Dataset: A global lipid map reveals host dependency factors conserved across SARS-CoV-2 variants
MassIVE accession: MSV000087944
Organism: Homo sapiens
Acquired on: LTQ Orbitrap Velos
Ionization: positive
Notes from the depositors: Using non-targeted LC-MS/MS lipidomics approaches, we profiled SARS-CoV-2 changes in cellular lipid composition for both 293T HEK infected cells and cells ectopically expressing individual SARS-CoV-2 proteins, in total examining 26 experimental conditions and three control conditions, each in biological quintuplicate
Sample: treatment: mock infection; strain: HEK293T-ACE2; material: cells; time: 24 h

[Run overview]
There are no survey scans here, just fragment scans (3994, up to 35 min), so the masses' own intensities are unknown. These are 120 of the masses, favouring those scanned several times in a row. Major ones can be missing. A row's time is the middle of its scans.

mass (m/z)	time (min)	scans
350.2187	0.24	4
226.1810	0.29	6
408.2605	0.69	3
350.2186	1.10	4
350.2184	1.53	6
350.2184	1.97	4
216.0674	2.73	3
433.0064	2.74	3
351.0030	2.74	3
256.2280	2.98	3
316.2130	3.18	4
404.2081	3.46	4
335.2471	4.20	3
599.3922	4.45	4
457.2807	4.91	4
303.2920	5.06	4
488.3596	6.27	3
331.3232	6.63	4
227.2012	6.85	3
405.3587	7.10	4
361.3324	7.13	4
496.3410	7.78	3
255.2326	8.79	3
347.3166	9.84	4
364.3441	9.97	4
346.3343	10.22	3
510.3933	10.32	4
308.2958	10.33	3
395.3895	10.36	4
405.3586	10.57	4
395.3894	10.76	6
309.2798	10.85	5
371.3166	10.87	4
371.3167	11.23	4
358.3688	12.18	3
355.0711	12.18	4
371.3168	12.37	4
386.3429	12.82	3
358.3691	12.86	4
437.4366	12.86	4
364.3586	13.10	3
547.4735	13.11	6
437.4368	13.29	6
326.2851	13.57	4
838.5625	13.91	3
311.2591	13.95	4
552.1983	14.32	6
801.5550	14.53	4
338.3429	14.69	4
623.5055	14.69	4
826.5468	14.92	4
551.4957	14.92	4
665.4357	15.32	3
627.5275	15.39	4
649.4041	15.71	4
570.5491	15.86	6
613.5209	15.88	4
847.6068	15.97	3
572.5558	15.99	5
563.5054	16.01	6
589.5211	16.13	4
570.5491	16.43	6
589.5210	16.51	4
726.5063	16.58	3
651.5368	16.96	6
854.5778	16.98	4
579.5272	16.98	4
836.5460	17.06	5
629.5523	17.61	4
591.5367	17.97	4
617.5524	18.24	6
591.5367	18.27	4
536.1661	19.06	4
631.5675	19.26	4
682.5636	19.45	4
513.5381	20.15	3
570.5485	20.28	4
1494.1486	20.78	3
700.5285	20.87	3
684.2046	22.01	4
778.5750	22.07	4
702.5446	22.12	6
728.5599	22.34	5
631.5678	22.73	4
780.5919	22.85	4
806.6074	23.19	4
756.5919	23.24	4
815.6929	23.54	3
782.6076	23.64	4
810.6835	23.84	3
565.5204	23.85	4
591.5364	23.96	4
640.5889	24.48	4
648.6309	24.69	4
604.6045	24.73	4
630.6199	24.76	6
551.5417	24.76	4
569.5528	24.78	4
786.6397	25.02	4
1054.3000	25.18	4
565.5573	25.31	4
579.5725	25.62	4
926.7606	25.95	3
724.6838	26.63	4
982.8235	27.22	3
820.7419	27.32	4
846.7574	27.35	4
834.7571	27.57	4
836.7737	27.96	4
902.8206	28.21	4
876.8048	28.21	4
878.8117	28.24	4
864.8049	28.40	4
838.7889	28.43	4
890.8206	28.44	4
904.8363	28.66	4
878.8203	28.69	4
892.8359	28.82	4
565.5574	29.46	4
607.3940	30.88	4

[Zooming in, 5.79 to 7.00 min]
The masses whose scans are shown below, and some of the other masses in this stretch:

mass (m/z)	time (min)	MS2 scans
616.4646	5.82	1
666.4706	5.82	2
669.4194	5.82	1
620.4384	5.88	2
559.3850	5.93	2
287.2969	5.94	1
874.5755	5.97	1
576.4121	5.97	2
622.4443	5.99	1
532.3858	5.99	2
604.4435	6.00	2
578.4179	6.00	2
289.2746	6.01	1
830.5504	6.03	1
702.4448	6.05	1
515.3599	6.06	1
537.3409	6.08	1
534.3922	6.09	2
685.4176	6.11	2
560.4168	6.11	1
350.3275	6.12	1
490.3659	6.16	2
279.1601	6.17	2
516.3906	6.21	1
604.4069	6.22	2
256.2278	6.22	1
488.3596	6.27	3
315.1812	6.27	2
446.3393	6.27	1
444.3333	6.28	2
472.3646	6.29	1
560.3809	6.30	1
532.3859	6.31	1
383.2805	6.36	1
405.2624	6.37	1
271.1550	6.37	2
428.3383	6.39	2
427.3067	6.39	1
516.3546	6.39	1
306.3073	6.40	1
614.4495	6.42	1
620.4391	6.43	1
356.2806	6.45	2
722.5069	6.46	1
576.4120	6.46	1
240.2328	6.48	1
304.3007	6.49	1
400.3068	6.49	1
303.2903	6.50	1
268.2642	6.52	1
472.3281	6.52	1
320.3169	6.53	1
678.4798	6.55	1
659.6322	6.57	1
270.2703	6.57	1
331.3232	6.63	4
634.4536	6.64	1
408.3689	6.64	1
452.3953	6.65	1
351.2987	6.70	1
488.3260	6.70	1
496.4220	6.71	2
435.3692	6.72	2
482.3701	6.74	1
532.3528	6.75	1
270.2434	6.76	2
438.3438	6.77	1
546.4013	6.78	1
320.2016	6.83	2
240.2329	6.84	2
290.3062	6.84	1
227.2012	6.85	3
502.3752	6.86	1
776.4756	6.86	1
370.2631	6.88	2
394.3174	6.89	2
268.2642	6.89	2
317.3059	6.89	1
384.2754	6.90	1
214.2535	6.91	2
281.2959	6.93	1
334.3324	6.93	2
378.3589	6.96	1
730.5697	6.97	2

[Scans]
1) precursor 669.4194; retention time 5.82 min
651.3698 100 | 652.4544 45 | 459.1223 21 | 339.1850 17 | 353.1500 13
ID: The ion is C34H62NaO11+. Another ion of the same compound would help confirm this.

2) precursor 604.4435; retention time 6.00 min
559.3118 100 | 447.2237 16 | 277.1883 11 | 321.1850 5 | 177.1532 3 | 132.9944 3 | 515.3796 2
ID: The ion is C32H62NO9+. A better scan would help confirm this. Some main peaks are unassigned, so the spectrum may be mixed.

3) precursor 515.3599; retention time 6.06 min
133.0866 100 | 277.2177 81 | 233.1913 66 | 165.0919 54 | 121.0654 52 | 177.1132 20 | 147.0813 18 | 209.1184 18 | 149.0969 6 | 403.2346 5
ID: [M+H]+ of C28H50O8; best candidate, uncertain: CC(C)(C)CC(C)(C)c1ccc(OCCOCCOCCOCCOCCOCCOCCO)cc1. Estimated probability 0.67. Class: Benzene and substituted derivatives.
Peak assignments: 121.0654: C8H9O+; 147.0813: C10H11O+; 149.0969: C10H13O+; 165.0919: C10H13O2+; 209.1184: C12H17O3+; 233.1913: C16H25O+; 277.2177: C18H29O2+; 403.2346: C20H35O8+
Structure candidates for C28H50O8 [M+H]+, most likely first: 0.67 CC(C)(C)CC(C)(C)c1ccc(OCCOCCOCCOCCOCCOCCOCCO)cc1; 0.03 CCCCCCCCc1ccc(OCCOCCOCCOCCOCCOCCOCCO)cc1; 0.30 none of these

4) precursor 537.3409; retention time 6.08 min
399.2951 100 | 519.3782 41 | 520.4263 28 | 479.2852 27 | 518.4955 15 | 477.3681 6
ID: Comes out with scan 3, and the two masses fit one molecule, C28H50O8, as [M+H]+ there and [M+Na]+ here. The ion is then C28H50NaO8+.

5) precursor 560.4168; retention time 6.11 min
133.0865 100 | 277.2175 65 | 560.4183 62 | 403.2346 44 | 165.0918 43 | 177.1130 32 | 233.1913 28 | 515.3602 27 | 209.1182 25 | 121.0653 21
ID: [M+NH4]+ of C30H54O8; best candidate, uncertain: CCOCCOCCOCCOCCOCCOCCOCCOc1ccc(C(C)(C)CC(C)(C)C)cc1. Estimated probability 0.51.
Peak assignments: 121.0653: C8H9O+; 165.0918: C10H13O2+; 209.1182: C12H17O3+; 233.1913: C16H25O+; 277.2175: C18H29O2+; 403.2346: C20H35O8+; 515.3602: C28H51O8+; 560.4183: C30H58NO8+ (precursor)
Structure candidates for C30H54O8 [M+NH4]+, most likely first: 0.51 CCOCCOCCOCCOCCOCCOCCOCCOc1ccc(C(C)(C)CC(C)(C)C)cc1; 0.49 none of these

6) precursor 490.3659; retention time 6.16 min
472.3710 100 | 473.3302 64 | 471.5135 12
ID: Ion formula probably C26H50NO7+. What was isolated is the M+2 isotope of that ion.

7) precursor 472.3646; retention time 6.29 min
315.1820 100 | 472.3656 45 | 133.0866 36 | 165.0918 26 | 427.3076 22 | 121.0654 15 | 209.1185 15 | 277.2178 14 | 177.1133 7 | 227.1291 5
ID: Likely formula C26H46O6 ([M+NH4]+, ion C26H50NO6+). Estimated probability 0.85.
Peak assignments: 121.0654: C8H9O+; 165.0918: C10H13O2+; 209.1185: C12H17O3+; 227.1291: C12H19O4+; 315.1820: C16H27O6+; 427.3076: C24H43O6+; 472.3656: C26H50NO6+ (precursor)
Structure candidates for C26H46O6 [M+NH4]+, most likely first: 0.12 CCOCCOCCOCCOCCOCCOc1ccc(C(C)(C)CC(C)(C)C)cc1; 0.03 CCCCCCCC(C)(C)c1ccc(OCCOCCOCCOCCOCCO)cc1 (in silico); 0.85 none of these

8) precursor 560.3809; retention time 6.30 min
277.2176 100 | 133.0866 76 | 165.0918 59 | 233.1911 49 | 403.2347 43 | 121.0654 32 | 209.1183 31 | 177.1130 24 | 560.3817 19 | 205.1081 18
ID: Likely formula C29H50O9 ([M+NH4]+, ion C29H54NO9+). Estimated probability 0.85.
Peak assignments: 121.0654: C8H9O+; 133.0866: C6H13O3+; 165.0918: C10H13O2+; 177.1130: C8H17O4+; 205.1081: C9H17O5+; 209.1183: C12H17O3+; 233.1911: C16H25O+; 277.2176: C18H29O2+; 403.2347: C20H35O8+; 560.3817: C29H54NO9+ (precursor)
Structure candidates for C29H50O9 [M+NH4]+, most likely first: 0.12 CC(C)(C)CC(C)(C)c1ccc(OCCOCCOCCOCCOCCOCCOCCOC=O)cc1 (in silico); 0.88 none of these

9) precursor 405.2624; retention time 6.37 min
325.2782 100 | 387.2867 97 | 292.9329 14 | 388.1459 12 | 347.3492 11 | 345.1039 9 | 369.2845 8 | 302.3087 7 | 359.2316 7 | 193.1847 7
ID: The ion is C22H38NaO5+. Another ion of the same compound would help confirm this. Some main peaks are unassigned, so the spectrum may be mixed.

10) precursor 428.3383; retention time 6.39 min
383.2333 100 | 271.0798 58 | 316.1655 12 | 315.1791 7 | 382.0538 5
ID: The ion is C24H46NO5+. A better scan would help confirm this. Some main peaks are unassigned, so the spectrum may be mixed.

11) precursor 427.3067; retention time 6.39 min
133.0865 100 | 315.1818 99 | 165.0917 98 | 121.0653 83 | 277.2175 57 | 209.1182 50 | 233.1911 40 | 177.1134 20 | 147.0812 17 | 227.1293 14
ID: [M+H]+ of C24H42O6; best candidate, uncertain: CC(C)(C)CC(C)(C)c1ccc(OCCOCCOCCOCCOCCO)cc1. Estimated probability 0.69. Class: Benzene and substituted derivatives.
Peak assignments: 121.0653: C8H9O+; 147.0812: C10H11O+; 165.0917: C10H13O2+; 209.1182: C12H17O3+; 227.1293: C12H19O4+; 233.1911: C16H25O+; 277.2175: C18H29O2+; 315.1818: C16H27O6+
Structure candidates for C24H42O6 [M+H]+, most likely first: 0.69 CC(C)(C)CC(C)(C)c1ccc(OCCOCCOCCOCCOCCO)cc1; 0.04 CCCCCC(C)(C)c1ccc(OCCOCCOCCOCCOCCO)cc1; 0.27 none of these

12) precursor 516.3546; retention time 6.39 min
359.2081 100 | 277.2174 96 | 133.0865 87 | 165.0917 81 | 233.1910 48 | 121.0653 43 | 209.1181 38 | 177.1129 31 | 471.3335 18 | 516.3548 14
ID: Mass differences fit CH3NO to 471.3335. Ranked ion formulas (unconfirmed): C27H50NO8+ 0.80. If C27H50NO8+: assigned product ions: 471.3335 C26H47O7+, 359.2081 C18H31O7+, 277.2174 C18H29O2+, 233.1910 C16H25O+, 209.1181 C12H17O3+, 165.0917 C10H13O2+, 121.0653 C8H9O+. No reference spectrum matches.

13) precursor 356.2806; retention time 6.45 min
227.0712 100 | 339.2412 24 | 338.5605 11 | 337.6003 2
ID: The ion is C20H38NO4+. A better scan would help confirm this. Some main peaks are unassigned, so the spectrum may be mixed.

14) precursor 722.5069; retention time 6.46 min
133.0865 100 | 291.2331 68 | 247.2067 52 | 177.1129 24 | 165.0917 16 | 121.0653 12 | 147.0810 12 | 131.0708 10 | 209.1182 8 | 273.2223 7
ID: [M+NH4]+ of C37H68O12; a weak lead is CCCCCCCCCc1ccc(OCCOCCOCCOCCOCCOCCOCCOCCOCCOCCOCCO)cc1 or something close to it. Estimated probability 0.53.
Peak assignments: 121.0653: C8H9O+; 131.0708: C6H11O3+; 133.0865: C6H13O3+; 147.0810: C10H11O+; 165.0917: C10H13O2+; 177.1129: C8H17O4+; 209.1182: C12H17O3+; 247.2067: C17H27O+; 273.2223: C19H29O+; 291.2331: C19H31O2+
Structure candidates for C37H68O12 [M+NH4]+, most likely first: 0.39 CCCCCCCCCc1ccc(OCCOCCOCCOCCOCCOCCOCCOCCOCCOCCOCCO)cc1; 0.05 CCCCCCC(C)(C)c1ccc(OCCOCCOCCOCCOCCOCCOCCOCCOCCOCCOCCO)cc1; 0.05 CCC(C)CCC(CC)c1ccc(OCCOCCOCCOCCOCCOCCOCCOCCOCCOCCOCCO)cc1; 0.04 CCCCCC(C)(CC)c1ccc(OCCOCCOCCOCCOCCOCCOCCOCCOCCOCCOCCO)cc1; 0.47 none of these

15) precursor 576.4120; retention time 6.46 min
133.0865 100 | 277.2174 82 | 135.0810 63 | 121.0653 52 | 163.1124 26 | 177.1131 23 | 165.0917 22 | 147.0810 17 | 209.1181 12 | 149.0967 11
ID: [M+NH4]+ of C30H54O9; best candidate, uncertain: Anapoe-X-114, CC(C)(C)CC(C)(C)c1ccc(OCCOCCOCCOCCOCCOCCOCCOCCO)cc1. Estimated probability 0.58.
Peak assignments: 121.0653: C8H9O+; 133.0865: C6H13O3+; 135.0810: C9H11O+; 147.0810: C10H11O+; 149.0967: C10H13O+; 163.1124: C11H15O+; 165.0917: C10H13O2+; 177.1131: C8H17O4+; 209.1181: C12H17O3+; 277.2174: C18H29O2+
Structure candidates for C30H54O9 [M+NH4]+, most likely first: 0.58 Anapoe-X-114, CC(C)(C)CC(C)(C)c1ccc(OCCOCCOCCOCCOCCOCCOCCOCCO)cc1; 0.42 none of these

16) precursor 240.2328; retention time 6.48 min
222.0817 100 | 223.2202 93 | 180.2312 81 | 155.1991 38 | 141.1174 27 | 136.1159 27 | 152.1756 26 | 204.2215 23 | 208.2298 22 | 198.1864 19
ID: Ion formula probably C15H30NO+. Possibly formed in the source. Some main peaks are unassigned, so the spectrum may be mixed.

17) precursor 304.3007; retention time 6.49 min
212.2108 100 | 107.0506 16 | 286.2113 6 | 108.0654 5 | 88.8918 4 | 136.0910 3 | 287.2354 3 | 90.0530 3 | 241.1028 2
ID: Ion formula probably C21H38N+. A better scan would help confirm this. Some main peaks are unassigned, so the spectrum may be mixed.

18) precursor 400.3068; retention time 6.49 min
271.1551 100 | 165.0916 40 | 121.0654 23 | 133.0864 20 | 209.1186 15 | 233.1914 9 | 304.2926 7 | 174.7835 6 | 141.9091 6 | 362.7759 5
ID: [M+NH4]+ of C22H38O5, probably Triton X-45(n=4), CC(C)(C)CC(C)(C)c1ccc(OCCOCCOCCOCCO)cc1. Estimated probability 0.71.
Peak assignments: 121.0654: C8H9O+; 165.0916: C10H13O2+; 209.1186: C12H17O3+; 271.1551: C14H23O5+
Structure candidates for C22H38O5 [M+NH4]+, most likely first: 0.71 Triton X-45(n=4), CC(C)(C)CC(C)(C)c1ccc(OCCOCCOCCOCCO)cc1; 0.04 CCCCCC(C)(C)c1ccc(OCCOCCOCCOCCO)cc1; 0.25 none of these

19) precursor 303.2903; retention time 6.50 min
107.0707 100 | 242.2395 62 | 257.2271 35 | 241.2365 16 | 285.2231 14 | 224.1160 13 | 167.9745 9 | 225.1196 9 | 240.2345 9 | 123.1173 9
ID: Ion formula probably C18H39O3+.

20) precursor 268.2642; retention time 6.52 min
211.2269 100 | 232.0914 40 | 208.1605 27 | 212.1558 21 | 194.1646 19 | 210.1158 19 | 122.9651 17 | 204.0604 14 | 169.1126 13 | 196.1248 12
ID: Ion formula probably C17H34NO+. A better scan would help confirm this. Some main peaks are unassigned, so the spectrum may be mixed.

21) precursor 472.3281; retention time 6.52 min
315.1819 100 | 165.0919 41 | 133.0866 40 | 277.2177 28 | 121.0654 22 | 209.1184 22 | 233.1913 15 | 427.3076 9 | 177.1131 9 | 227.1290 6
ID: Likely formula C25H42O7 ([M+NH4]+, ion C25H46NO7+). Estimated probability 0.90. Class: Benzene and substituted derivatives.
Peak assignments: 121.0654: C8H9O+; 165.0919: C10H13O2+; 209.1184: C12H17O3+; 227.1290: C12H19O4+; 233.1913: C16H25O+; 277.2177: C18H29O2+; 315.1819: C16H27O6+; 427.3076: C24H43O6+
Structure candidates for C25H42O7 [M+NH4]+, most likely first: 0.19 CC(C)(C)CC(C)(C)c1ccc(OCCOCCOCCOCCOCCOC=O)cc1 (in silico); 0.03 CCCCCCCCOCCOCCOCCOCCOCCOc1ccc(C=O)cc1; 0.78 none of these

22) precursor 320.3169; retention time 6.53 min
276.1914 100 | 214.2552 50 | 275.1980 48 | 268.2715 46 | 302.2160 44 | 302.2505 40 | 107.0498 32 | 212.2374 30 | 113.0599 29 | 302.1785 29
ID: Ion formula probably C18H42NO3+. Another ion of the same compound would help confirm this.

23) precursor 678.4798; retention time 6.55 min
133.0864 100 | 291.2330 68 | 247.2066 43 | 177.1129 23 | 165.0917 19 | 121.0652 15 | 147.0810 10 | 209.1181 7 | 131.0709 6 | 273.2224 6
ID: [M+NH4]+ of C35H64O11; a weak lead is CCCCCCCCCc1ccc(OCCOCCOCCOCCOCCOCCOCCOCCOCCOCCO)cc1 or something close to it. Estimated probability 0.53.
Peak assignments: 121.0652: C8H9O+; 131.0709: C6H11O3+; 133.0864: C6H13O3+; 147.0810: C10H11O+; 165.0917: C10H13O2+; 177.1129: C8H17O4+; 209.1181: C12H17O3+; 247.2066: C17H27O+; 273.2224: C19H29O+; 291.2330: C19H31O2+
Structure candidates for C35H64O11 [M+NH4]+, most likely first: 0.34 CCCCCCCCCc1ccc(OCCOCCOCCOCCOCCOCCOCCOCCOCCOCCO)cc1; 0.06 CC(C)CC(C)CC(C)c1ccc(OCCOCCOCCOCCOCCOCCOCCOCCOCCOCCO)cc1; 0.06 CCC(C)CCC(CC)c1ccc(OCCOCCOCCOCCOCCOCCOCCOCCOCCOCCO)cc1; 0.04 CCCCCCC(C)(C)c1ccc(OCCOCCOCCOCCOCCOCCOCCOCCOCCOCCO)cc1; 0.03 CC(C)CCCCCCc1ccc(OCCOCCOCCOCCOCCOCCOCCOCCOCCOCCO)cc1; 0.47 none of these

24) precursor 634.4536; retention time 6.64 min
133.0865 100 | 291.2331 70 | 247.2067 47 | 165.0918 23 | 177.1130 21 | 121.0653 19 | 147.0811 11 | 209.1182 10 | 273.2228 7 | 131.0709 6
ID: [M+NH4]+ of C33H60O10; best candidate, uncertain: Nonoxynol-9, CCCCCCCCCc1ccc(OCCOCCOCCOCCOCCOCCOCCOCCOCCO)cc1. Estimated probability 0.52.
Peak assignments: 121.0653: C8H9O+; 131.0709: C6H11O3+; 133.0865: C6H13O3+; 147.0811: C10H11O+; 165.0918: C10H13O2+; 177.1130: C8H17O4+; 209.1182: C12H17O3+; 247.2067: C17H27O+; 273.2228: C19H29O+; 291.2331: C19H31O2+
Structure candidates for C33H60O10 [M+NH4]+, most likely first: 0.52 Nonoxynol-9, CCCCCCCCCc1ccc(OCCOCCOCCOCCOCCOCCOCCOCCOCCO)cc1; 0.07 CCC(C)CCC(CC)c1ccc(OCCOCCOCCOCCOCCOCCOCCOCCOCCO)cc1; 0.06 CCC(C)CC(C)(CC)c1ccc(OCCOCCOCCOCCOCCOCCOCCOCCOCCO)cc1; 0.05 CCCCCCC(C)(C)c1ccc(OCCOCCOCCOCCOCCOCCOCCOCCOCCO)cc1; 0.30 none of these

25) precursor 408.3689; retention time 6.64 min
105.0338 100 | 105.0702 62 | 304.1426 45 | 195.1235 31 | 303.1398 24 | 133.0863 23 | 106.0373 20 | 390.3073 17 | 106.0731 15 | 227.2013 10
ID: Low-mass fragments fit 133.0863 C6H13O3+, 105.0702 C8H9+. Possible markers: 133.0863 (polyethylene glycol unit). No formula scored well. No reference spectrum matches.

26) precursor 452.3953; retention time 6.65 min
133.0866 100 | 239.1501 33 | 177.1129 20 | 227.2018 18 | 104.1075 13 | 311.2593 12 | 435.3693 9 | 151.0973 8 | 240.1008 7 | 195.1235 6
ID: [M+NH4]+ of C24H50O6; a weak lead is CCCCCCCCCCCCCCOCCOCCOCCOCCOCCO or something close to it. Estimated probability 0.52.
Peak assignments: 151.0973: C6H15O4+; 195.1235: C8H19O5+; 227.2018: C14H27O2+; 239.1501: C10H23O6+; 435.3693: C24H51O6+
Structure candidates for C24H50O6 [M+NH4]+, most likely first: 0.33 CCCCCCCCCCCCCCOCCOCCOCCOCCOCCO; 0.67 none of these

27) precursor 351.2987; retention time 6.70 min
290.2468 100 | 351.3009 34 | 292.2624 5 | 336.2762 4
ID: Ion formula probably C19H40N2NaO2+. Estimated probability 0.68.
Peak assignments: 290.2468: C17H33NNaO+; 292.2624: C17H35NNaO+; 351.3009: C19H40N2NaO2+ (precursor)

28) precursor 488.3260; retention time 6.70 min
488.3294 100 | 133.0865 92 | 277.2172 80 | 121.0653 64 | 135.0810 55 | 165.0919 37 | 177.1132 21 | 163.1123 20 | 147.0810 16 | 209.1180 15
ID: Low-mass fragments fit 163.1123 C11H15O+, 135.0810 C9H11O+, 133.0865 C6H13O3+, 121.0653 C8H9O+. Possible markers: 133.0865 (polyethylene glycol unit). No formula scored well. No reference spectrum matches.

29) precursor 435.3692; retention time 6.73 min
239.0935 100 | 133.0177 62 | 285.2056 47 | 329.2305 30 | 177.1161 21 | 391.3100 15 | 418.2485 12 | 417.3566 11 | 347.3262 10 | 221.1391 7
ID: Appears at about the same time as scan 26, and the two masses fit one molecule, C24H50O6, as [M+NH4]+ there and [M+H]+ here. The ion is then C24H51O6+.

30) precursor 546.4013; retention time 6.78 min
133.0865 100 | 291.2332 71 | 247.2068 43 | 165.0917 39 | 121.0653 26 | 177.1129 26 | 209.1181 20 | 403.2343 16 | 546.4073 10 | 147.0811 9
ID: [M+NH4]+ of C29H52O8; a weak lead is CCCCCCCCCc1ccc(OCCOCCOCCOCCOCCOCCOCCO)cc1 or something close to it. Estimated probability 0.51.
Peak assignments: 121.0653: C8H9O+; 147.0811: C10H11O+; 165.0917: C10H13O2+; 209.1181: C12H17O3+; 247.2068: C17H27O+; 291.2332: C19H31O2+; 403.2343: C20H35O8+; 546.4073: C29H56NO8+ (precursor)
Structure candidates for C29H52O8 [M+NH4]+, most likely first: 0.21 CCCCCCCCCc1ccc(OCCOCCOCCOCCOCCOCCOCCO)cc1; 0.17 CCCCCCC(C)(C)c1ccc(OCCOCCOCCOCCOCCOCCOCCO)cc1; 0.62 none of these

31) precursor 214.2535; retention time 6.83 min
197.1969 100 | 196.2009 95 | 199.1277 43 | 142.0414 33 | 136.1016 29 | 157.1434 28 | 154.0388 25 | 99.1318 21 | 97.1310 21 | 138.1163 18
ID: Ion formula probably C14H32N+. Some main peaks are unassigned, so the spectrum may be mixed.

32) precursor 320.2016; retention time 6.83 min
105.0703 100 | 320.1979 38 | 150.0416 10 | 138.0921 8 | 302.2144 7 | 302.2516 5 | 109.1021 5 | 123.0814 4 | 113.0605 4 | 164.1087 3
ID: Ion formula probably C22H26NO+. Estimated probability 0.63.
Peak assignments: 105.0703: C8H9+; 109.1021: C8H13+; 123.0814: C8H11O+; 138.0921: C8H12NO+

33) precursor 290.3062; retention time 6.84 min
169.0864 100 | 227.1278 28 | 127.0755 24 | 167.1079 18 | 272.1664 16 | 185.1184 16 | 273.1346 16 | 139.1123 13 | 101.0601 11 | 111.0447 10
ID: No formula scored well. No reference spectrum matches.

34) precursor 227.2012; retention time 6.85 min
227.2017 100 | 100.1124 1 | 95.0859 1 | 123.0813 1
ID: Ion formula probably C14H27O2+. Estimated probability 0.89.
Peak assignments: 95.0859: C7H11+; 123.0813: C8H11O+; 227.2017: C14H27O2+ (precursor)
Structure candidates for C14H26O2 [M+H]+, most likely first: 0.26 tetradecane-7,8-dione, CCCCCCC(=O)C(=O)CCCCCC; 0.74 none of these

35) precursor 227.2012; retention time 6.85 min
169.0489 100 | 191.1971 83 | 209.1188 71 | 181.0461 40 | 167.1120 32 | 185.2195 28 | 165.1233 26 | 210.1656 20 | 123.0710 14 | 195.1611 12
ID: Ion formula probably C14H27O2+. A better scan would help confirm this. Some main peaks are unassigned, so the spectrum may be mixed.

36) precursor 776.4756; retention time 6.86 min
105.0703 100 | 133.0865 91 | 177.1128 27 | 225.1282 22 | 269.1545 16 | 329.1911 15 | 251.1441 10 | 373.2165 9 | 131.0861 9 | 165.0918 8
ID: Low-mass fragments fit 133.0865 C6H13O3+, 131.0861 C10H11+, 105.0703 C8H9+. Possible markers: 133.0865 (polyethylene glycol unit). No formula scored well. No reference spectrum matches.

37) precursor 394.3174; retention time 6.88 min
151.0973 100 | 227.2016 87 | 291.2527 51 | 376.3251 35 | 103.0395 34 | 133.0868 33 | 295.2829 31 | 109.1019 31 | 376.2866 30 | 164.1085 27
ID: Ion formula probably C20H44NO6+.

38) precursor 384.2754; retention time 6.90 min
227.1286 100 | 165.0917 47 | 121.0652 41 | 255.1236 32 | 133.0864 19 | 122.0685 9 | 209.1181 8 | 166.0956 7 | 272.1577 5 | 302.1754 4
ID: Likely formula C21H34O5 ([M+NH4]+, ion C21H38NO5+). Estimated probability 0.89.
Peak assignments: 121.0652: C8H9O+; 165.0917: C10H13O2+; 209.1181: C12H17O3+; 227.1286: C12H19O4+; 255.1236: C13H19O5+

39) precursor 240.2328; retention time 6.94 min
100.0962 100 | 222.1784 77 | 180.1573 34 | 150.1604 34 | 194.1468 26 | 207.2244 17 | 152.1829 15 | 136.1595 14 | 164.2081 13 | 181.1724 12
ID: Ion formula probably C15H30NO+. Some main peaks are unassigned, so the spectrum may be mixed.

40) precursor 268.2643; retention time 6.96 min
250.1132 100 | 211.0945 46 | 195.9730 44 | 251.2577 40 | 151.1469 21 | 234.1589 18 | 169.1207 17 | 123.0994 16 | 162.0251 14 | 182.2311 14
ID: The ion is C17H34NO+. A better scan would help confirm this. Some main peaks are unassigned, so the spectrum may be mixed.

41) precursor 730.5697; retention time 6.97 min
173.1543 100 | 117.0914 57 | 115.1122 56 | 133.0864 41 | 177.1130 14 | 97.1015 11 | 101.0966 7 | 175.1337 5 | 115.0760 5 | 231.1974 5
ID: Likely formula C37H76O12 ([M+NH4]+, ion C37H80NO12+). Estimated probability 0.88.
Peak assignments: 97.1015: C7H13+; 101.0966: C6H13O+; 115.0760: C6H11O2+; 115.1122: C7H15O+; 117.0914: C6H13O2+; 133.0864: C6H13O3+; 173.1543: C10H21O2+; 175.1337: C9H19O3+; 177.1130: C8H17O4+; 231.1974: C13H27O3+
Structure candidates for C37H76O12 [M+NH4]+, most likely first: 0.38 CCCCOCC(C)OCC(C)OCC(C)OCC(C)OCC(C)OCC(C)OCC(C)OCC(C)OCC(C)OCC(C)OCC(C)O; 0.13 CCCCOC(C)COC(C)COC(C)COC(C)COC(C)COC(C)COC(C)COC(C)COC(C)COC(C)COC(C)CO; 0.03 CCCCOCCCOCCCOCCCOCCCOCCCOCCCOCCCOCCCOCCCOCCCOCCCO; 0.46 none of these

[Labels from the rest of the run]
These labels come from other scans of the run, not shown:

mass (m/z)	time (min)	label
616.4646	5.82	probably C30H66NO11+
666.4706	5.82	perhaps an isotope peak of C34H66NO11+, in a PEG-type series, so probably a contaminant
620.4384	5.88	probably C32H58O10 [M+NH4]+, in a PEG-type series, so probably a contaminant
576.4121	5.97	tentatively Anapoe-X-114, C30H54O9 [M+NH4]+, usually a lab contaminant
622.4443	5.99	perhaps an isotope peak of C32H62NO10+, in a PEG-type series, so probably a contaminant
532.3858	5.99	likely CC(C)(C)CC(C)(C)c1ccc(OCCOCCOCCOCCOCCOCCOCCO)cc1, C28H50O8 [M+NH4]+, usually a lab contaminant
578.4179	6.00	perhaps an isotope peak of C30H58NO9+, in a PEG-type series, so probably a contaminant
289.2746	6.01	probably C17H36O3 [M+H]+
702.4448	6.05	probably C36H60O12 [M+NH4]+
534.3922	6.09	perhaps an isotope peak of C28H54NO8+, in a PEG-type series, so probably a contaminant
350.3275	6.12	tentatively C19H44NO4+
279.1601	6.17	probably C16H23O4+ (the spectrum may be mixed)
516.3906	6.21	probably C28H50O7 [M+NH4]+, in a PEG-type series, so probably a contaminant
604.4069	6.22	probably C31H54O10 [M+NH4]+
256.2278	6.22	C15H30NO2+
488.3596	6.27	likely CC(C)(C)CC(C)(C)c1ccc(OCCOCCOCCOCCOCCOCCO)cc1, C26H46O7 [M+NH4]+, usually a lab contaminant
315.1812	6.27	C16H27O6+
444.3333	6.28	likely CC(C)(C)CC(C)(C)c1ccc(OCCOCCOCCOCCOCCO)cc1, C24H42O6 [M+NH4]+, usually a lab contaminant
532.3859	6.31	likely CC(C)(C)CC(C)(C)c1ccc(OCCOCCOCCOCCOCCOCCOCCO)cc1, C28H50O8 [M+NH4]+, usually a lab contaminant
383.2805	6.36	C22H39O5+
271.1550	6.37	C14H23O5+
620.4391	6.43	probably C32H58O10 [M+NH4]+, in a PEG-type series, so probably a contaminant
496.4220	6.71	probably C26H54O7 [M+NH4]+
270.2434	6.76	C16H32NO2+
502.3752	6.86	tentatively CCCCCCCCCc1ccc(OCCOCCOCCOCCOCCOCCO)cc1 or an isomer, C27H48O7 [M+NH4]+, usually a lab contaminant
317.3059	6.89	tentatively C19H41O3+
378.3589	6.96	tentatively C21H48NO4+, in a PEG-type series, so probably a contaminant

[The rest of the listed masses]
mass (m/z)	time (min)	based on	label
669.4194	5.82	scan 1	probably C34H62NaO11+
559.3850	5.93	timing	probably [M+H]+ of the molecule that gives 576.4121 (tentatively Anapoe-X-114), usually a lab contaminant
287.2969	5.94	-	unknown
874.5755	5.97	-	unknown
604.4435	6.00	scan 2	probably C32H62NO9+ (the spectrum may be mixed), in a PEG-type series, so probably a contaminant
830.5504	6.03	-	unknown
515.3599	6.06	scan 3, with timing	probably [M+H]+ of the molecule that gives 532.3858 (C28H50O8), usually a lab contaminant
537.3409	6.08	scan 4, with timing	probably [M+Na]+ of the molecule that gives 532.3858 (C28H50O8), usually a lab contaminant
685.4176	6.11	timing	probably [M+H]+ of the molecule that gives 702.4448 (C36H60O12)
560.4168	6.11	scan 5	tentatively CCOCCOCCOCCOCCOCCOCCOCCOc1ccc(C(C)(C)CC(C)(C)C)cc1, C30H54O8 [M+NH4]+, usually a lab contaminant
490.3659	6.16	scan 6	perhaps an isotope peak of C26H50NO7+, in a PEG-type series, so probably a contaminant
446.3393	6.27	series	probably a PEG-type polymer or detergent, one of a series with steps of C2H4O
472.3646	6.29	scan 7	probably C26H46O6 [M+NH4]+, in a PEG-type series, so probably a contaminant
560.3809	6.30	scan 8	probably C29H50O9 [M+NH4]+
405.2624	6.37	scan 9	probably C22H38NaO5+ (the spectrum may be mixed)
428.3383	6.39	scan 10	probably C24H46NO5+ (the spectrum may be mixed), in a PEG-type series, so probably a contaminant
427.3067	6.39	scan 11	tentatively CC(C)(C)CC(C)(C)c1ccc(OCCOCCOCCOCCOCCO)cc1, C24H42O6 [M+H]+, usually a lab contaminant
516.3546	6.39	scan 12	unknown
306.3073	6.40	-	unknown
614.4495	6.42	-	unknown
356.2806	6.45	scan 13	probably C20H38NO4+ (the spectrum may be mixed), in a PEG-type series, so probably a contaminant
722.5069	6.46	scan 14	tentatively CCCCCCCCCc1ccc(OCCOCCOCCOCCOCCOCCOCCOCCOCCOCCOCCO)cc1 or an isomer, C37H68O12 [M+NH4]+, usually a lab contaminant
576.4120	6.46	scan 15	tentatively Anapoe-X-114, C30H54O9 [M+NH4]+, usually a lab contaminant
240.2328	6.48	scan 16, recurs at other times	tentatively C15H30NO+ (the spectrum may be mixed) (perhaps background, or a peak's tail)
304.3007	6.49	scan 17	tentatively C21H38N+ (the spectrum may be mixed)
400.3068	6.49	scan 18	likely Triton X-45(n=4), C22H38O5 [M+NH4]+, usually a lab contaminant
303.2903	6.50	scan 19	tentatively C18H39O3+
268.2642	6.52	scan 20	tentatively C17H34NO+ (the spectrum may be mixed)
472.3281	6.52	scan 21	probably C25H42O7 [M+NH4]+
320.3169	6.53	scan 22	tentatively C18H42NO3+
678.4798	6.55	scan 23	tentatively CCCCCCCCCc1ccc(OCCOCCOCCOCCOCCOCCOCCOCCOCCOCCO)cc1 or an isomer, C35H64O11 [M+NH4]+, usually a lab contaminant
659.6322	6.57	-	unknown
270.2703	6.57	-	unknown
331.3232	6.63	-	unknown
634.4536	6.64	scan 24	tentatively Nonoxynol-9, C33H60O10 [M+NH4]+, usually a lab contaminant
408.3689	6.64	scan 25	unknown
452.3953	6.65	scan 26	tentatively CCCCCCCCCCCCCCOCCOCCOCCOCCOCCO or an isomer, C24H50O6 [M+NH4]+, usually a lab contaminant
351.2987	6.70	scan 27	tentatively C19H40N2NaO2+
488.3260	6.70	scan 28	unknown
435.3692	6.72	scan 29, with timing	probably [M+H]+ of the molecule that gives 452.3953 (tentatively CCCCCCCCCCCCCCOCCOCCOCCOCCOCCO or an isomer), usually a lab contaminant
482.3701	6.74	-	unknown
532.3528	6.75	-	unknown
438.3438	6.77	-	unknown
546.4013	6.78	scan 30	tentatively CCCCCCCCCc1ccc(OCCOCCOCCOCCOCCOCCOCCO)cc1 or an isomer, C29H52O8 [M+NH4]+, usually a lab contaminant
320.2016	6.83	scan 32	tentatively C22H26NO+
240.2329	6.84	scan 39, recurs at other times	tentatively C15H30NO+ (the spectrum may be mixed) (perhaps background, or a peak's tail)
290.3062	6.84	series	probably a PEG-type polymer or detergent, one of a series with steps of C2H4O
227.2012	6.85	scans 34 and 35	tentatively C14H27O2+
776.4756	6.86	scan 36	unknown
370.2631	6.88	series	probably a PEG-type polymer or detergent, one of a series with steps of C2H4O
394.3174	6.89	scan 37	tentatively C20H44NO6+
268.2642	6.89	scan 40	probably C17H34NO+ (the spectrum may be mixed)
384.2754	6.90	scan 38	probably C21H34O5 [M+NH4]+
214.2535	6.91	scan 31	tentatively C14H32N+ (the spectrum may be mixed)
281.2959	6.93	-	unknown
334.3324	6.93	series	probably a PEG-type polymer or detergent, one of a series with steps of C2H4O
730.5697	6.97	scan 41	probably C37H76O12 [M+NH4]+

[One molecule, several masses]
- At 5.97 min, 2 masses probably come from one molecule, tentatively Anapoe-X-114 (C30H54O9), usually a lab contaminant: 576.4121 [M+NH4]+ and 559.3850 [M+H]+.
- At 5.99 min, 3 masses probably come from one molecule, likely CC(C)(C)CC(C)(C)c1ccc(OCCOCCOCCOCCOCCOCCOCCO)cc1 (C28H50O8), usually a lab contaminant: 532.3858 [M+NH4]+, 515.3599 [M+H]+ and 537.3409 [M+Na]+.
- At 6.05 min, 2 masses probably come from one molecule, C36H60O12: 702.4448 [M+NH4]+ and 685.4176 [M+H]+.
- At 6.65 min, 2 masses probably come from one molecule, tentatively CCCCCCCCCCCCCCOCCOCCOCCOCCOCCO or an isomer (C24H50O6), usually a lab contaminant: 452.3953 [M+NH4]+ and 435.3692 [M+H]+.